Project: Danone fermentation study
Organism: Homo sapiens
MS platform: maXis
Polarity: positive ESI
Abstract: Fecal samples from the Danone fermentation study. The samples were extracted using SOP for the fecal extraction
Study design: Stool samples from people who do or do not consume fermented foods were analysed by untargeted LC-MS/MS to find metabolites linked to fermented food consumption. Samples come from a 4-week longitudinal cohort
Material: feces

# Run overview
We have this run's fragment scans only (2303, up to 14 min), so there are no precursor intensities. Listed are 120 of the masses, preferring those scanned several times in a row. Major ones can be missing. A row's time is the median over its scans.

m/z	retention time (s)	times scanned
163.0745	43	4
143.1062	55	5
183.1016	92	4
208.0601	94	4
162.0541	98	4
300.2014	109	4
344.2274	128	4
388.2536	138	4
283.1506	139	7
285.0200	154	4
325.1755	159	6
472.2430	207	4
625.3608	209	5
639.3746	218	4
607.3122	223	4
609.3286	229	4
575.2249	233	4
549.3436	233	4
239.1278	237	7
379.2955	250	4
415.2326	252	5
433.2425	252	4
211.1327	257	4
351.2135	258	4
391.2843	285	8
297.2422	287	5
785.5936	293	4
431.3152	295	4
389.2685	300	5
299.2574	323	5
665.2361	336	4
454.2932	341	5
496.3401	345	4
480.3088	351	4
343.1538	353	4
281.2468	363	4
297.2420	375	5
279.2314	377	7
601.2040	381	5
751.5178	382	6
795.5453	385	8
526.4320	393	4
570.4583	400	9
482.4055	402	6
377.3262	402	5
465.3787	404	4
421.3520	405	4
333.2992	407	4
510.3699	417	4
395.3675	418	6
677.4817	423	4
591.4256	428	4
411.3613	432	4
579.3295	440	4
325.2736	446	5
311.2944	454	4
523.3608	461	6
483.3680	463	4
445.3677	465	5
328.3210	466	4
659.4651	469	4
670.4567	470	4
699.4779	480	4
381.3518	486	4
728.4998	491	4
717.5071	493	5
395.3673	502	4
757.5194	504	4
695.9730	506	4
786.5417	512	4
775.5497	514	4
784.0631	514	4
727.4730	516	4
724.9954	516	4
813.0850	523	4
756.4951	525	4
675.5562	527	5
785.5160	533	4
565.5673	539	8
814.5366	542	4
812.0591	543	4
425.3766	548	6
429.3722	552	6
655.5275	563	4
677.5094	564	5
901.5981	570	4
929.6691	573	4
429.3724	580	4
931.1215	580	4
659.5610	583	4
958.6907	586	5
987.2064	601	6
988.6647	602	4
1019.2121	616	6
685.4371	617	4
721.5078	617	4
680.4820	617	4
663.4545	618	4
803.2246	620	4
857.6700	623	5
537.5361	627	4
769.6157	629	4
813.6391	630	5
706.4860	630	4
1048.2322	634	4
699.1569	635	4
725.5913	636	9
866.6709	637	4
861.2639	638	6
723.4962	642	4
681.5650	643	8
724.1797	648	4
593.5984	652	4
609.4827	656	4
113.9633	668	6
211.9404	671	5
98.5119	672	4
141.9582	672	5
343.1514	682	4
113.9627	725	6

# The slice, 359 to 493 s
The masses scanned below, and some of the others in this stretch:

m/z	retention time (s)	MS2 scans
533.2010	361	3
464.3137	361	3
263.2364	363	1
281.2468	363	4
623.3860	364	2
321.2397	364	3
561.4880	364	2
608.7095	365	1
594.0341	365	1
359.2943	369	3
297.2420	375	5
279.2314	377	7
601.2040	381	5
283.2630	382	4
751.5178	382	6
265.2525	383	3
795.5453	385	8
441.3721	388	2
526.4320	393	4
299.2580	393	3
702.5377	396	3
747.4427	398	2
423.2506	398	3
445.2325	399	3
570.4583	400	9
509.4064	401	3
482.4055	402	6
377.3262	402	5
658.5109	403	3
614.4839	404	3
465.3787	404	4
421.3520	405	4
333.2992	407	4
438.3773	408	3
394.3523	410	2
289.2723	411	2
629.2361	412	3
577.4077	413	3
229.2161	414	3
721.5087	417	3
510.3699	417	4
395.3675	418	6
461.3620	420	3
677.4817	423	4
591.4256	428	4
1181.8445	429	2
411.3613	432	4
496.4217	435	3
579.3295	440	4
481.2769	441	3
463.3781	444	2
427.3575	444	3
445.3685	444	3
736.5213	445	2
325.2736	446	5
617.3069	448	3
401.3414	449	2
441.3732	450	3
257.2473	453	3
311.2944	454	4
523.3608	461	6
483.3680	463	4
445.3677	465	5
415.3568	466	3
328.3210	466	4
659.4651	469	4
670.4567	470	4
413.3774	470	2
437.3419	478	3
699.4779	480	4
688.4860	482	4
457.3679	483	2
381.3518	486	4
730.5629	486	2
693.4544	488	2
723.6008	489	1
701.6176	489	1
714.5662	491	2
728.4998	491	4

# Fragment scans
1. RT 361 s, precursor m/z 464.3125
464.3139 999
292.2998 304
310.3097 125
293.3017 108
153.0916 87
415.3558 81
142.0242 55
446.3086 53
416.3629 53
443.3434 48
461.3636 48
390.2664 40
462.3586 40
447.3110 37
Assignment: A weak lead: LPE O-18:2, C23H46NO6P, [M+H]+.

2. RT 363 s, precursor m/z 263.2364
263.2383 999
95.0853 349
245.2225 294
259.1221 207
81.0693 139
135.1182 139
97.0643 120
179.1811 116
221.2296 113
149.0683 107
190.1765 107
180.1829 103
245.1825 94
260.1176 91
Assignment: Small ions: 95.0853 C7H11+, 81.0693 C6H9+.

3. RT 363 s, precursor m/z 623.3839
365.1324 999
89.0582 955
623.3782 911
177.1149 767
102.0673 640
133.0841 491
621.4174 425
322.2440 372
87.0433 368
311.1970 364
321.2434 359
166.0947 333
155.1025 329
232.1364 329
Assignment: Small ions: 87.0433 C4H7O2+.

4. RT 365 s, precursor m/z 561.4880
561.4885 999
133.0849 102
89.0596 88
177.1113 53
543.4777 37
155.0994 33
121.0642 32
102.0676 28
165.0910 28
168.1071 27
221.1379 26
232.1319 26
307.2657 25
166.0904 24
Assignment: Best ion formula, uncertain: C36H65O4+. Estimated probability 0.64.
Annotated peaks: 121.0642 C8H9O+ | 165.0910 C10H13O2+ | 543.4777 C36H63O3+ (loss of H2O) | 561.4885 C36H65O4+ (precursor)

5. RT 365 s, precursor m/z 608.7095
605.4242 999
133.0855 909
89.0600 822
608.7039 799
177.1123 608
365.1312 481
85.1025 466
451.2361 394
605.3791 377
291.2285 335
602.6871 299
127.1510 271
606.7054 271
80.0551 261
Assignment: Small ions: 89.0600 C4H9O2+. Often a marker: 89.0600 (polyethylene glycol unit); isomers are possible.

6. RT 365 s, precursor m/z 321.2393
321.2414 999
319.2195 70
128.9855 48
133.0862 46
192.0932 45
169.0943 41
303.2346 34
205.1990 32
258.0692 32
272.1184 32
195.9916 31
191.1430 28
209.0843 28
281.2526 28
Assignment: Best ion formula, uncertain: C18H34NaO3+. A better scan would help confirm this.

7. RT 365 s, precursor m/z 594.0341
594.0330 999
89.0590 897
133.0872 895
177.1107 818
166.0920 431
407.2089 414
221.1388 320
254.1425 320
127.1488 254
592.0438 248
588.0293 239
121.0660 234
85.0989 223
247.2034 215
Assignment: Small ions: 127.1488 C9H19+, 89.0590 C4H9O2+. Often a marker: 89.0590 (polyethylene glycol unit); isomers are possible.

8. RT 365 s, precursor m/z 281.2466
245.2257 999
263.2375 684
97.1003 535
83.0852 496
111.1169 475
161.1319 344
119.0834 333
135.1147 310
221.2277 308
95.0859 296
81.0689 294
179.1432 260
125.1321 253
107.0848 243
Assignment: Likely formula C18H32O2 ([M+H]+, ion C18H33O2+). Estimated probability 0.80. Class: Fatty Acyls.
Annotated peaks: 81.0689 C6H9+ | 83.0852 C6H11+ | 95.0859 C7H11+ | 97.1003 C7H13+ | 107.0848 C8H11+ | 111.1169 C8H15+ | 125.1321 C9H17+ | 179.1432 C12H19O+ | 245.2257 C18H29+ (loss of 2 H2O) | 263.2375 C18H31O+ (loss of H2O)

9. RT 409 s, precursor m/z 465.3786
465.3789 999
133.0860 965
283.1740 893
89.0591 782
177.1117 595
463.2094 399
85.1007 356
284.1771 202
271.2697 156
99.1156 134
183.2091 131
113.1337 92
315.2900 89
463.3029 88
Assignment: Likely formula C25H52O7 ([M+H]+, ion C25H53O7+). Estimated probability 0.96.
Annotated peaks: 85.1007 C6H13+ | 99.1156 C7H15+ | 183.2091 C13H27+ | 283.1740 C12H27O7+ | 315.2900 C19H39O3+ | 465.3789 C25H53O7+ (precursor)
Ranked candidates for C25H52O7 [M+H]+: CCCCCCCCCCCCCOCCOCCOCCOCCOCCOCCO: 34% | CC(C)CCCCCCCCCCOCCOCCOCCOCCOCCOCCO: 13% | not listed: 53%

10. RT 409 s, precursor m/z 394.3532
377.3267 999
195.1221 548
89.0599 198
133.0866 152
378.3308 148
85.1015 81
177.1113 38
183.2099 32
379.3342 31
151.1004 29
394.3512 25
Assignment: Likely formula C21H44O5 ([M+NH4]+, ion C21H48NO5+). Estimated probability 0.93. Class: Organooxygen compounds.
Annotated peaks: 85.1015 C6H13+ | 195.1221 C8H19O5+ | 377.3267 C21H45O5+ (loss of NH3) | 394.3512 C21H48NO5+ (precursor)
Ranked candidates for C21H44O5 [M+NH4]+: 2-[2-[2-(2-tridecoxyethoxy)ethoxy]ethoxy]ethanol, CCCCCCCCCCCCCOCCOCCOCCOCCO: 26% | 2-[2-[2-[2-(11-methyldodecoxy)ethoxy]ethoxy]ethoxy]ethanol, CC(C)CCCCCCCCCCOCCOCCOCCOCCO: 3% | not listed: 71%

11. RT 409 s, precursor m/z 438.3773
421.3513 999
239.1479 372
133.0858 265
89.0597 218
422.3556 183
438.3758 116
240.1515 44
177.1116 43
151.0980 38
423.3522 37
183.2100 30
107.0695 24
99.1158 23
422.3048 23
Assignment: Likely formula C23H48O6 ([M+NH4]+, ion C23H52NO6+). Estimated probability 0.96. Class: Organooxygen compounds.
Annotated peaks: 239.1479 C10H23O6+ | 421.3513 C23H49O6+ (loss of NH3) | 438.3758 C23H52NO6+ (precursor)
Ranked candidates for C23H48O6 [M+NH4]+: 2-[2-[2-[2-(2-tridecoxyethoxy)ethoxy]ethoxy]ethoxy]ethanol, CCCCCCCCCCCCCOCCOCCOCCOCCOCCO: 37% | CCCCCCCCCCC(C)COCCOCCOCCOCCOCCO (in silico): 3% | not listed: 60%

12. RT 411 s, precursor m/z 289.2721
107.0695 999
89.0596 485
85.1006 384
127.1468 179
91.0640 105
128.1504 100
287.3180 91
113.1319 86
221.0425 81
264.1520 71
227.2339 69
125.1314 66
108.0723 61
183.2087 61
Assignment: Likely formula C17H36O3 ([M+H]+, ion C17H37O3+). Estimated probability 0.95.
Annotated peaks: 85.1006 C6H13+ | 107.0695 C4H11O3+ | 113.1319 C8H17+ | 125.1314 C9H17+ | 127.1468 C9H19+
Ranked candidates for C17H36O3 [M+H]+: 2-(2-tridecoxyethoxy)ethanol, CCCCCCCCCCCCCOCCOCCO: 39% | 2-[2-(11-methyldodecoxy)ethoxy]ethanol, CC(C)CCCCCCCCCCOCCOCCO: 4% | not listed: 57%

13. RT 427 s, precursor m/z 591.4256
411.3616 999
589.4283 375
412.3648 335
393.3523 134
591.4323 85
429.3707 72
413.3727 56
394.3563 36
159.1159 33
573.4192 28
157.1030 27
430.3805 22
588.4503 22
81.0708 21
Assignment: Likely formula C35H58O7 ([M+H]+, ion C35H59O7+). Estimated probability 0.93.
Annotated peaks: 393.3523 C29H45+ | 411.3616 C29H47O+ | 429.3707 C29H49O2+
Ranked candidates for C35H58O7 [M+H]+: CCC(CCC(C)C1CCC2C3C(=O)C=C4CC(OC5OC(CO)C(O)C(O)C5O)CCC4(C)C3CCC12C)C(C)C: 47% | not listed: 53%

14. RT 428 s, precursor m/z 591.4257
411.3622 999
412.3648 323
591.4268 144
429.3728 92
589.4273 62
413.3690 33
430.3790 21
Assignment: Likely formula C35H58O7 ([M+H]+, ion C35H59O7+). Estimated probability 0.95.
Annotated peaks: 411.3622 C29H47O+ | 429.3728 C29H49O2+ | 591.4268 C35H59O7+ (precursor)
Ranked candidates for C35H58O7 [M+H]+: CCC(CCC(C)C1CCC2C3C(=O)C=C4CC(OC5OC(CO)C(O)C(O)C5O)CCC4(C)C3CCC12C)C(C)C: 47% | not listed: 53%

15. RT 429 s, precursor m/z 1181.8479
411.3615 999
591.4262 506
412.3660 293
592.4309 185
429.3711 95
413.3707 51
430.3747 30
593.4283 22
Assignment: Appears at about the same time as scan 13, and together they fit one molecule, C35H58O7, as [M+H]+ there and [2M+H]+ here. That would make the ion C70H117O14+.
Annotated peaks: 411.3615 C29H47O+ | 429.3711 C29H49O2+

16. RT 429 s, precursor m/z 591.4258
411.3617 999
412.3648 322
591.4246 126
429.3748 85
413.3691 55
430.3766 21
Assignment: Likely formula C35H58O7 ([M+H]+, ion C35H59O7+). Estimated probability 0.95.
Annotated peaks: 411.3617 C29H47O+ | 591.4246 C35H59O7+ (precursor)
Ranked candidates for C35H58O7 [M+H]+: CCC(CCC(C)C1CCC2C3C(=O)C=C4CC(OC5OC(CO)C(O)C(O)C5O)CCC4(C)C3CCC12C)C(C)C: 47% | not listed: 53%

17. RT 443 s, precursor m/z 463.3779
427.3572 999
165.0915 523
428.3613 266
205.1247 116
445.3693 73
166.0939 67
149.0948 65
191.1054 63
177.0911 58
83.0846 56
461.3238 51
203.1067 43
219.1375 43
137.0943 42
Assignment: [M+H]+ of C29H50O4; a weak lead is Cc1c(C)c2c(c(C)c1O)CCC(C)(CCCC(C)CCCC(C)(O)CCCC(C)(C)O)O2 or something close to it. Estimated probability 0.51. Class: Prenol lipids.
Annotated peaks: 83.0846 C6H11+ | 149.0948 C10H13O+ | 165.0915 C10H13O2+ | 177.0911 C11H13O2+ | 191.1054 C12H15O2+ | 203.1067 C13H15O2+ | 219.1375 C14H19O2+ | 427.3572 C29H47O2+ (loss of 2 H2O) | 445.3693 C29H49O3+ (loss of H2O)
Ranked candidates for C29H50O4 [M+H]+: Cc1c(C)c2c(c(C)c1O)CCC(C)(CCCC(C)CCCC(C)(O)CCCC(C)(C)O)O2: 37% | CC1=C(C)C(=O)C(CCC(C)(O)CCCC(C)CCCC(C)CCCC(C)(C)O)=C(C)C1=O: 10% | Cc1c(C)c2c(c(C)c1O)CCC(C)(CCCC(C)CC(O)CC(C)CCCC(C)(C)O)O2: 9% | Cc1c(C)c2c(c(C)c1O)CC(O)C(C)(CCCC(C)CCCC(C)CCCC(C)CO)O2 (in silico): 4% | not listed: 40%

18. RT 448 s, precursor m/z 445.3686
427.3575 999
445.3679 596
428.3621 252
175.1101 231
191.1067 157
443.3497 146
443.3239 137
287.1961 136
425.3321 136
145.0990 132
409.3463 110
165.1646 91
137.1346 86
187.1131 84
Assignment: Comes out with scan 17, and together they fit one molecule, C29H50O4, as [M+H]+ there and [M+H-H2O]+ here. That would make the ion C29H49O3+.
Annotated peaks: 175.1101 C12H15O+ | 191.1067 C12H15O2+ | 409.3463 C29H45O+ (loss of 2 H2O) | 427.3575 C29H47O2+ (loss of H2O) | 445.3679 C29H49O3+ (precursor)

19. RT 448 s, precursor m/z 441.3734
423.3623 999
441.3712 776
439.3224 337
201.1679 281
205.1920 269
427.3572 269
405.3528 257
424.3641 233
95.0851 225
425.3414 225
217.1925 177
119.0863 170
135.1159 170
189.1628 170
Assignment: Ion formula C30H49O2+; adduct and structure open. Estimated probability 0.98.
Annotated peaks: 95.0851 C7H11+ | 119.0863 C9H11+ | 135.1159 C10H15+ | 189.1628 C14H21+ | 405.3528 C30H45+ (loss of 2 H2O) | 423.3623 C30H47O+ (loss of H2O) | 425.3414 C29H45O2+ (loss of CH4) | 427.3572 C29H47O2+ (loss of CH2) | 441.3712 C30H49O2+ (precursor)
Ranked candidates: soyasapogenol B, CC1(C)CC(O)C2(C)CCC3(C)C(=CCC4C5(C)CCC(O)C(C)(CO)C5CCC43C)C2C1 as [M+H-H2O]+: 10% | Soyaspongenol C, CC1(C)C=CC2(C)CCC3(C)C(=CCC4C5(C)CCC(O)C(C)(CO)C5CCC43C)C2C1 as [M+H]+: 6% | 4,4-dimethyl-14a-formyl-5a-cholesta-8,24-dien-3b-ol, CC(C)=CCCC(C)C1CCC2(C=O)C3=C(CCC12C)C1(C)CCC(O)C(C)(C)C1CC3 as [M+H]+: 4% | not listed: 80%

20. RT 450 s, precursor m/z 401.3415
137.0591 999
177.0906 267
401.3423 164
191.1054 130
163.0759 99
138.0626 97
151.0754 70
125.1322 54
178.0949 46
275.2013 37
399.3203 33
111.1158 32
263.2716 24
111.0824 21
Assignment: Ion formula C27H45O2+; adduct and structure open. Estimated probability 0.99. Class: Prenol lipids.
Annotated peaks: 125.1322 C9H17+ | 137.0591 C8H9O2+ | 151.0754 C9H11O2+ | 163.0759 C10H11O2+ | 177.0906 C11H13O2+ | 191.1054 C12H15O2+ | 401.3423 C27H45O2+ (precursor)

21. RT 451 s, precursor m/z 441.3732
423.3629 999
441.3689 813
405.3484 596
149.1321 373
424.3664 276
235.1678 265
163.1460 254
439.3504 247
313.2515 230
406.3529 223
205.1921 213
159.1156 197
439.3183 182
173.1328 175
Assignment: Ion formula C30H49O2+; adduct and structure open. Estimated probability 0.99.
Annotated peaks: 149.1321 C11H17+ | 159.1156 C12H15+ | 173.1328 C13H17+ | 235.1678 C15H23O2+ | 313.2515 C22H33O+ | 405.3484 C30H45+ (loss of 2 H2O) | 423.3629 C30H47O+ (loss of H2O) | 441.3689 C30H49O2+ (precursor)

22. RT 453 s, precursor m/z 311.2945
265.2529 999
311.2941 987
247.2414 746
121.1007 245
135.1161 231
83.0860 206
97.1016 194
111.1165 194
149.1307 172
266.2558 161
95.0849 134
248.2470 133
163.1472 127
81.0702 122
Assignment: Likely formula C20H38O2 ([M+H]+, ion C20H39O2+). Estimated probability 0.98. Class: Fatty Acyls.
Annotated peaks: 81.0702 C6H9+ | 83.0860 C6H11+ | 95.0849 C7H11+ | 97.1016 C7H13+ | 111.1165 C8H15+ | 121.1007 C9H13+ | 135.1161 C10H15+ | 163.1472 C12H19+ | 247.2414 C18H31+ | 265.2529 C18H33O+ (loss of C2H6O) | 311.2941 C20H39O2+ (precursor)

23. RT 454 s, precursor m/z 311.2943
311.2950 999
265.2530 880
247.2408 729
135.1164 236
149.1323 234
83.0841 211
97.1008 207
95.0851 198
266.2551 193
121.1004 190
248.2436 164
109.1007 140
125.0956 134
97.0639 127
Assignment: C20H38O2, seen as [M+H]+: FA 18:1 ethyl ester. Class: fatty acid ester.
Annotated peaks: 83.0841 C6H11+ | 95.0851 C7H11+ | 97.0639 C6H9O+ | 97.1008 C7H13+ | 109.1007 C8H13+ | 121.1004 C9H13+ | 125.0956 C8H13O+ | 135.1164 C10H15+ | 149.1323 C11H17+ | 247.2408 C18H31+ | 265.2530 C18H33O+ (loss of C2H6O) | 311.2950 C20H39O2+ (precursor)

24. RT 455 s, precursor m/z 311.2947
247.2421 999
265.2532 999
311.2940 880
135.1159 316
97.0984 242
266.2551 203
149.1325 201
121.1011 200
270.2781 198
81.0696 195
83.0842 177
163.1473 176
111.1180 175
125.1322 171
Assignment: Likely formula C20H38O2 ([M+H]+, ion C20H39O2+). Estimated probability 0.97. Class: Fatty Acyls.
Annotated peaks: 81.0696 C6H9+ | 83.0842 C6H11+ | 121.1011 C9H13+ | 125.1322 C9H17+ | 135.1159 C10H15+ | 149.1325 C11H17+ | 163.1473 C12H19+ | 247.2421 C18H31+ | 265.2532 C18H33O+ (loss of C2H6O) | 311.2940 C20H39O2+ (precursor)

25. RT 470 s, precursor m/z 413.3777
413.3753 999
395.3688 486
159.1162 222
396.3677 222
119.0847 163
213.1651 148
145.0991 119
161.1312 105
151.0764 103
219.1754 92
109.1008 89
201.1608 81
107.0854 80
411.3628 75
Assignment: Ion formula C29H49O+; adduct and structure open. Estimated probability 1.00. Class: Steroids and steroid derivatives.
Annotated peaks: 107.0854 C8H11+ | 109.1008 C8H13+ | 119.0847 C9H11+ | 159.1162 C12H15+ | 161.1312 C12H17+ | 395.3688 C29H47+ (loss of H2O) | 413.3753 C29H49O+ (precursor)
Ranked candidates for C29H48O [M+H]+: CCC(C=CC(C)C1CCC2C3CC=C4CCCC(O)C4(C)C3CCC12C)C(C)C: 19% | CCC(C)(C=CC(C)C1CCC2C3CC=C4CC(O)CCC4(C)C3CCC12C)CC: 5% | not listed: 76%

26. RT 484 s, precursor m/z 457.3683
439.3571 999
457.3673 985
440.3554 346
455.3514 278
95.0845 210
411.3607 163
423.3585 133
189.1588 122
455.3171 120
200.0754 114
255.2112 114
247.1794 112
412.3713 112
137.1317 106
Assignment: Ion formula C30H49O3+; adduct and structure open. Estimated probability 0.99.
Annotated peaks: 95.0845 C7H11+ | 137.1317 C10H17+ | 255.2112 C19H27+ | 411.3607 C29H47O+ (loss of CH2O2) | 412.3713 C29H48O+• | 439.3571 C30H47O2+ (loss of H2O) | 457.3673 C30H49O3+ (precursor)

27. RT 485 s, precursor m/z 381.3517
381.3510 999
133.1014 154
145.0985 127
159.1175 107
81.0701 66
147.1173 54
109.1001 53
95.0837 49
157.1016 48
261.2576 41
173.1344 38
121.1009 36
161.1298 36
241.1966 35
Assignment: Ion formula C28H45+; adduct and structure open. Estimated probability 0.97. Class: Steroids and steroid derivatives.
Annotated peaks: 81.0701 C6H9+ | 109.1001 C8H13+ | 121.1009 C9H13+ | 133.1014 C10H13+ | 147.1173 C11H15+ | 157.1016 C12H13+ | 261.2576 C19H33+ | 381.3510 C28H45+ (precursor)

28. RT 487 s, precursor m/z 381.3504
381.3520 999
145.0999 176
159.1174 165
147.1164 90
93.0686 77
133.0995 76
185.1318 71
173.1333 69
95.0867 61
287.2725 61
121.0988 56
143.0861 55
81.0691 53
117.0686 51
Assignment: Best ion formula, uncertain: C28H45+. Estimated probability 0.67.
Annotated peaks: 81.0691 C6H9+ | 93.0686 C7H9+ | 117.0686 C9H9+ | 143.0861 C11H11+ | 145.0999 C11H13+ | 147.1164 C11H15+ | 159.1174 C12H15+ | 185.1318 C14H17+ | 287.2725 C21H35+ (loss of C7H10) | 381.3520 C28H45+ (precursor)

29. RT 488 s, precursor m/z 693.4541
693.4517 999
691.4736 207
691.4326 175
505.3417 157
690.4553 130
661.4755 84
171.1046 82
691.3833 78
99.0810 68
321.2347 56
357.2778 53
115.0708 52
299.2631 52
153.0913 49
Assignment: Ion formula C37H66NaO10+; adduct and structure open. A better scan would help confirm this.

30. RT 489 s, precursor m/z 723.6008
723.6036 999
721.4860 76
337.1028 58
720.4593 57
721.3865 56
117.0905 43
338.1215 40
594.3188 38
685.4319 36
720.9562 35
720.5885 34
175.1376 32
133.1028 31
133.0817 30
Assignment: Best ion formula, uncertain: C44H80N2NaO4+. Another ion of the same compound would help confirm this.

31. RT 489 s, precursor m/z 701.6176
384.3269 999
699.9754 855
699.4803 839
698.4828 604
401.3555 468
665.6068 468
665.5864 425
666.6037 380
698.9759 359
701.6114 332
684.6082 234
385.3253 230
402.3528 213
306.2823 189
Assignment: Best ion formula, uncertain: C44H81N2O4+.

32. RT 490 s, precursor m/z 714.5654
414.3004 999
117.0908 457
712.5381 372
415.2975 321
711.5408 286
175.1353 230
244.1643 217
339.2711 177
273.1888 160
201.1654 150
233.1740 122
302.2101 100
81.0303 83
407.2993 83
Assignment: Likely formula C44H75NO6 ([M+H]+, ion C44H76NO6+). Estimated probability 0.72.
Annotated peaks: 117.0908 C6H13O2+ | 175.1353 C12H17N+• | 233.1740 C12H25O4+ | 302.2101 C19H28NO2+ | 414.3004 C26H40NO3+
Ranked candidates for C44H75NO6 [M+H]+: CCCCCCCCC=CCCCCCCCC(=O)OC1CCC2(C)C(CCC3C2CC(O)C2(C)C(C(C)CCC(=O)NCC(=O)O)CCC32)C1 (in silico): 11% | not listed: 89%

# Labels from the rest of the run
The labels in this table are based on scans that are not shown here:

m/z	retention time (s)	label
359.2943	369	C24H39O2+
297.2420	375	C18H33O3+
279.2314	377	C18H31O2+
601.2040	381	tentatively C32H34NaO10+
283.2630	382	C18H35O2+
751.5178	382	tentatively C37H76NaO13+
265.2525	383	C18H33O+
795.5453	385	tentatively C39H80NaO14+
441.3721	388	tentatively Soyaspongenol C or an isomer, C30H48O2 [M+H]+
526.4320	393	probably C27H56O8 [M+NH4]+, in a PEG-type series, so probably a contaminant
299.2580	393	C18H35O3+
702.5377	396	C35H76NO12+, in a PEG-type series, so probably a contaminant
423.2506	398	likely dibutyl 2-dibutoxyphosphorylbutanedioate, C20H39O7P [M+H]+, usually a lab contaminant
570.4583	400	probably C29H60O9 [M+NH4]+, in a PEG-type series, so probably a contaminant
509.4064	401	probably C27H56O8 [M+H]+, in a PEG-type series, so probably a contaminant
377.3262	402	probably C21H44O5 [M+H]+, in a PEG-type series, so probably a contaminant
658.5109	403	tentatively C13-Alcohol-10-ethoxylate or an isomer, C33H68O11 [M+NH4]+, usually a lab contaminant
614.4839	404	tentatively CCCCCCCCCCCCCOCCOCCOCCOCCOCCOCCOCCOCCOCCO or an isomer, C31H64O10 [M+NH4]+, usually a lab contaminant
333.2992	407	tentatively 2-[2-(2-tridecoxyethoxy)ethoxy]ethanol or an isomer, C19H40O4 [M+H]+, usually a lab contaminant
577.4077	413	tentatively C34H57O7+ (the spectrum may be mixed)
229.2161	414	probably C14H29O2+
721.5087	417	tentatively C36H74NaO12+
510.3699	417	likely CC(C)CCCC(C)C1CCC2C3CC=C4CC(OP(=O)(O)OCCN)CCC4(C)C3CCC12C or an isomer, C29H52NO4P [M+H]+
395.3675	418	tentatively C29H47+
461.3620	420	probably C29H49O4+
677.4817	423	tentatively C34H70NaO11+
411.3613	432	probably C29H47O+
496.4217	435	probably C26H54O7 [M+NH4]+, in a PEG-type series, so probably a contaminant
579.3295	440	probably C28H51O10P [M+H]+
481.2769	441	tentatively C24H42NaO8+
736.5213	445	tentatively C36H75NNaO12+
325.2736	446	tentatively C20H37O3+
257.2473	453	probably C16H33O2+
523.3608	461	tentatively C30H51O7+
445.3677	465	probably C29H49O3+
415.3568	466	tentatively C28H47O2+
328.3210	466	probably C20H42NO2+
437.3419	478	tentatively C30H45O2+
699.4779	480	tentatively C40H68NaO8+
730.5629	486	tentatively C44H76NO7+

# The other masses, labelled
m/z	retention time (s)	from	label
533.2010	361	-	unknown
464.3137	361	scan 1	tentatively LPE O-18:2, C23H46NO6P [M+H]+
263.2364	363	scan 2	unknown
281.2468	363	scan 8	probably C18H32O2 [M+H]+
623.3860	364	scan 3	unknown
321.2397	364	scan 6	tentatively C18H34NaO3+
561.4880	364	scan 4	tentatively C36H65O4+
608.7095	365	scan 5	unknown
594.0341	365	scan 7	unknown
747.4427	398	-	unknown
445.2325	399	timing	probably [M+Na]+ of the molecule that gives 423.2506 (likely dibutyl 2-dibutoxyphosphorylbutanedioate), usually a lab contaminant
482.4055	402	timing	probably [M+NH4]+ of the molecule that gives 465.3787 (C25H52O7), in a PEG-type series, so probably a contaminant
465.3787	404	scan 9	probably C25H52O7 [M+H]+, in a PEG-type series, so probably a contaminant
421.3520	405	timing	probably [M+H]+ of the molecule that gives 438.3773 (C23H48O6), in a PEG-type series, so probably a contaminant
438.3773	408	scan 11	probably C23H48O6 [M+NH4]+, in a PEG-type series, so probably a contaminant
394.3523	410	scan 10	probably C21H44O5 [M+NH4]+, in a PEG-type series, so probably a contaminant
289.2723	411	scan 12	probably C17H36O3 [M+H]+, in a PEG-type series, so probably a contaminant
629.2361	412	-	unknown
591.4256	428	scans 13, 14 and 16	probably C35H58O7 [M+H]+
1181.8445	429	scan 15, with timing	probably [2M+H]+ of the molecule that gives 591.4256 (C35H58O7)
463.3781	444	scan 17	tentatively Cc1c(C)c2c(c(C)c1O)CCC(C)(CCCC(C)CCCC(C)(O)CCCC(C)(C)O)O2 or an isomer, C29H50O4 [M+H]+
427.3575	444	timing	probably [M+H-2H2O]+ of the molecule that gives 463.3781 (C29H50O4)
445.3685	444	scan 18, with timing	probably [M+H-H2O]+ of the molecule that gives 463.3781 (C29H50O4)
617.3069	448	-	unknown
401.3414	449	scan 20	C27H45O2+
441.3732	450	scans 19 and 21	C30H49O2+
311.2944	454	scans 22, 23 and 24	putatively FA 18:1 ethyl ester, C20H38O2 [M+H]+
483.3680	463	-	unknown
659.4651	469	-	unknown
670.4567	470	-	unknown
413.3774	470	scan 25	C29H49O+
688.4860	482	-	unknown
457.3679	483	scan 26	C30H49O3+
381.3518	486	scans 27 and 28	C28H45+
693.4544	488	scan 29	probably C37H66NaO10+
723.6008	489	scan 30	tentatively C44H80N2NaO4+
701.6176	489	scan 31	tentatively C44H81N2O4+
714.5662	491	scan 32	probably C44H75NO6 [M+H]+
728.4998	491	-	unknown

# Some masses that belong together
- At 398 s, 2 masses probably come from one molecule, likely dibutyl 2-dibutoxyphosphorylbutanedioate (C20H39O7P), usually a lab contaminant: 423.2506 [M+H]+ and 445.2325 [M+Na]+.
- At 404 s, 2 masses probably come from one molecule, C25H52O7, in a PEG-type series, so probably a contaminant: 465.3787 [M+H]+ and 482.4055 [M+NH4]+.
- At 408 s, 2 masses probably come from one molecule, C23H48O6, in a PEG-type series, so probably a contaminant: 438.3773 [M+NH4]+ and 421.3520 [M+H]+.
- At 428 s, 2 masses probably come from one molecule, C35H58O7: 591.4256 [M+H]+ and 1181.8445 [2M+H]+.
- At 444 s, 3 masses probably come from one molecule, tentatively Cc1c(C)c2c(c(C)c1O)CCC(C)(CCCC(C)CCCC(C)(O)CCCC(C)(C)O)O2 or an isomer (C29H50O4): 463.3781 [M+H]+, 445.3685 [M+H-H2O]+ and 427.3575 [M+H-2H2O]+.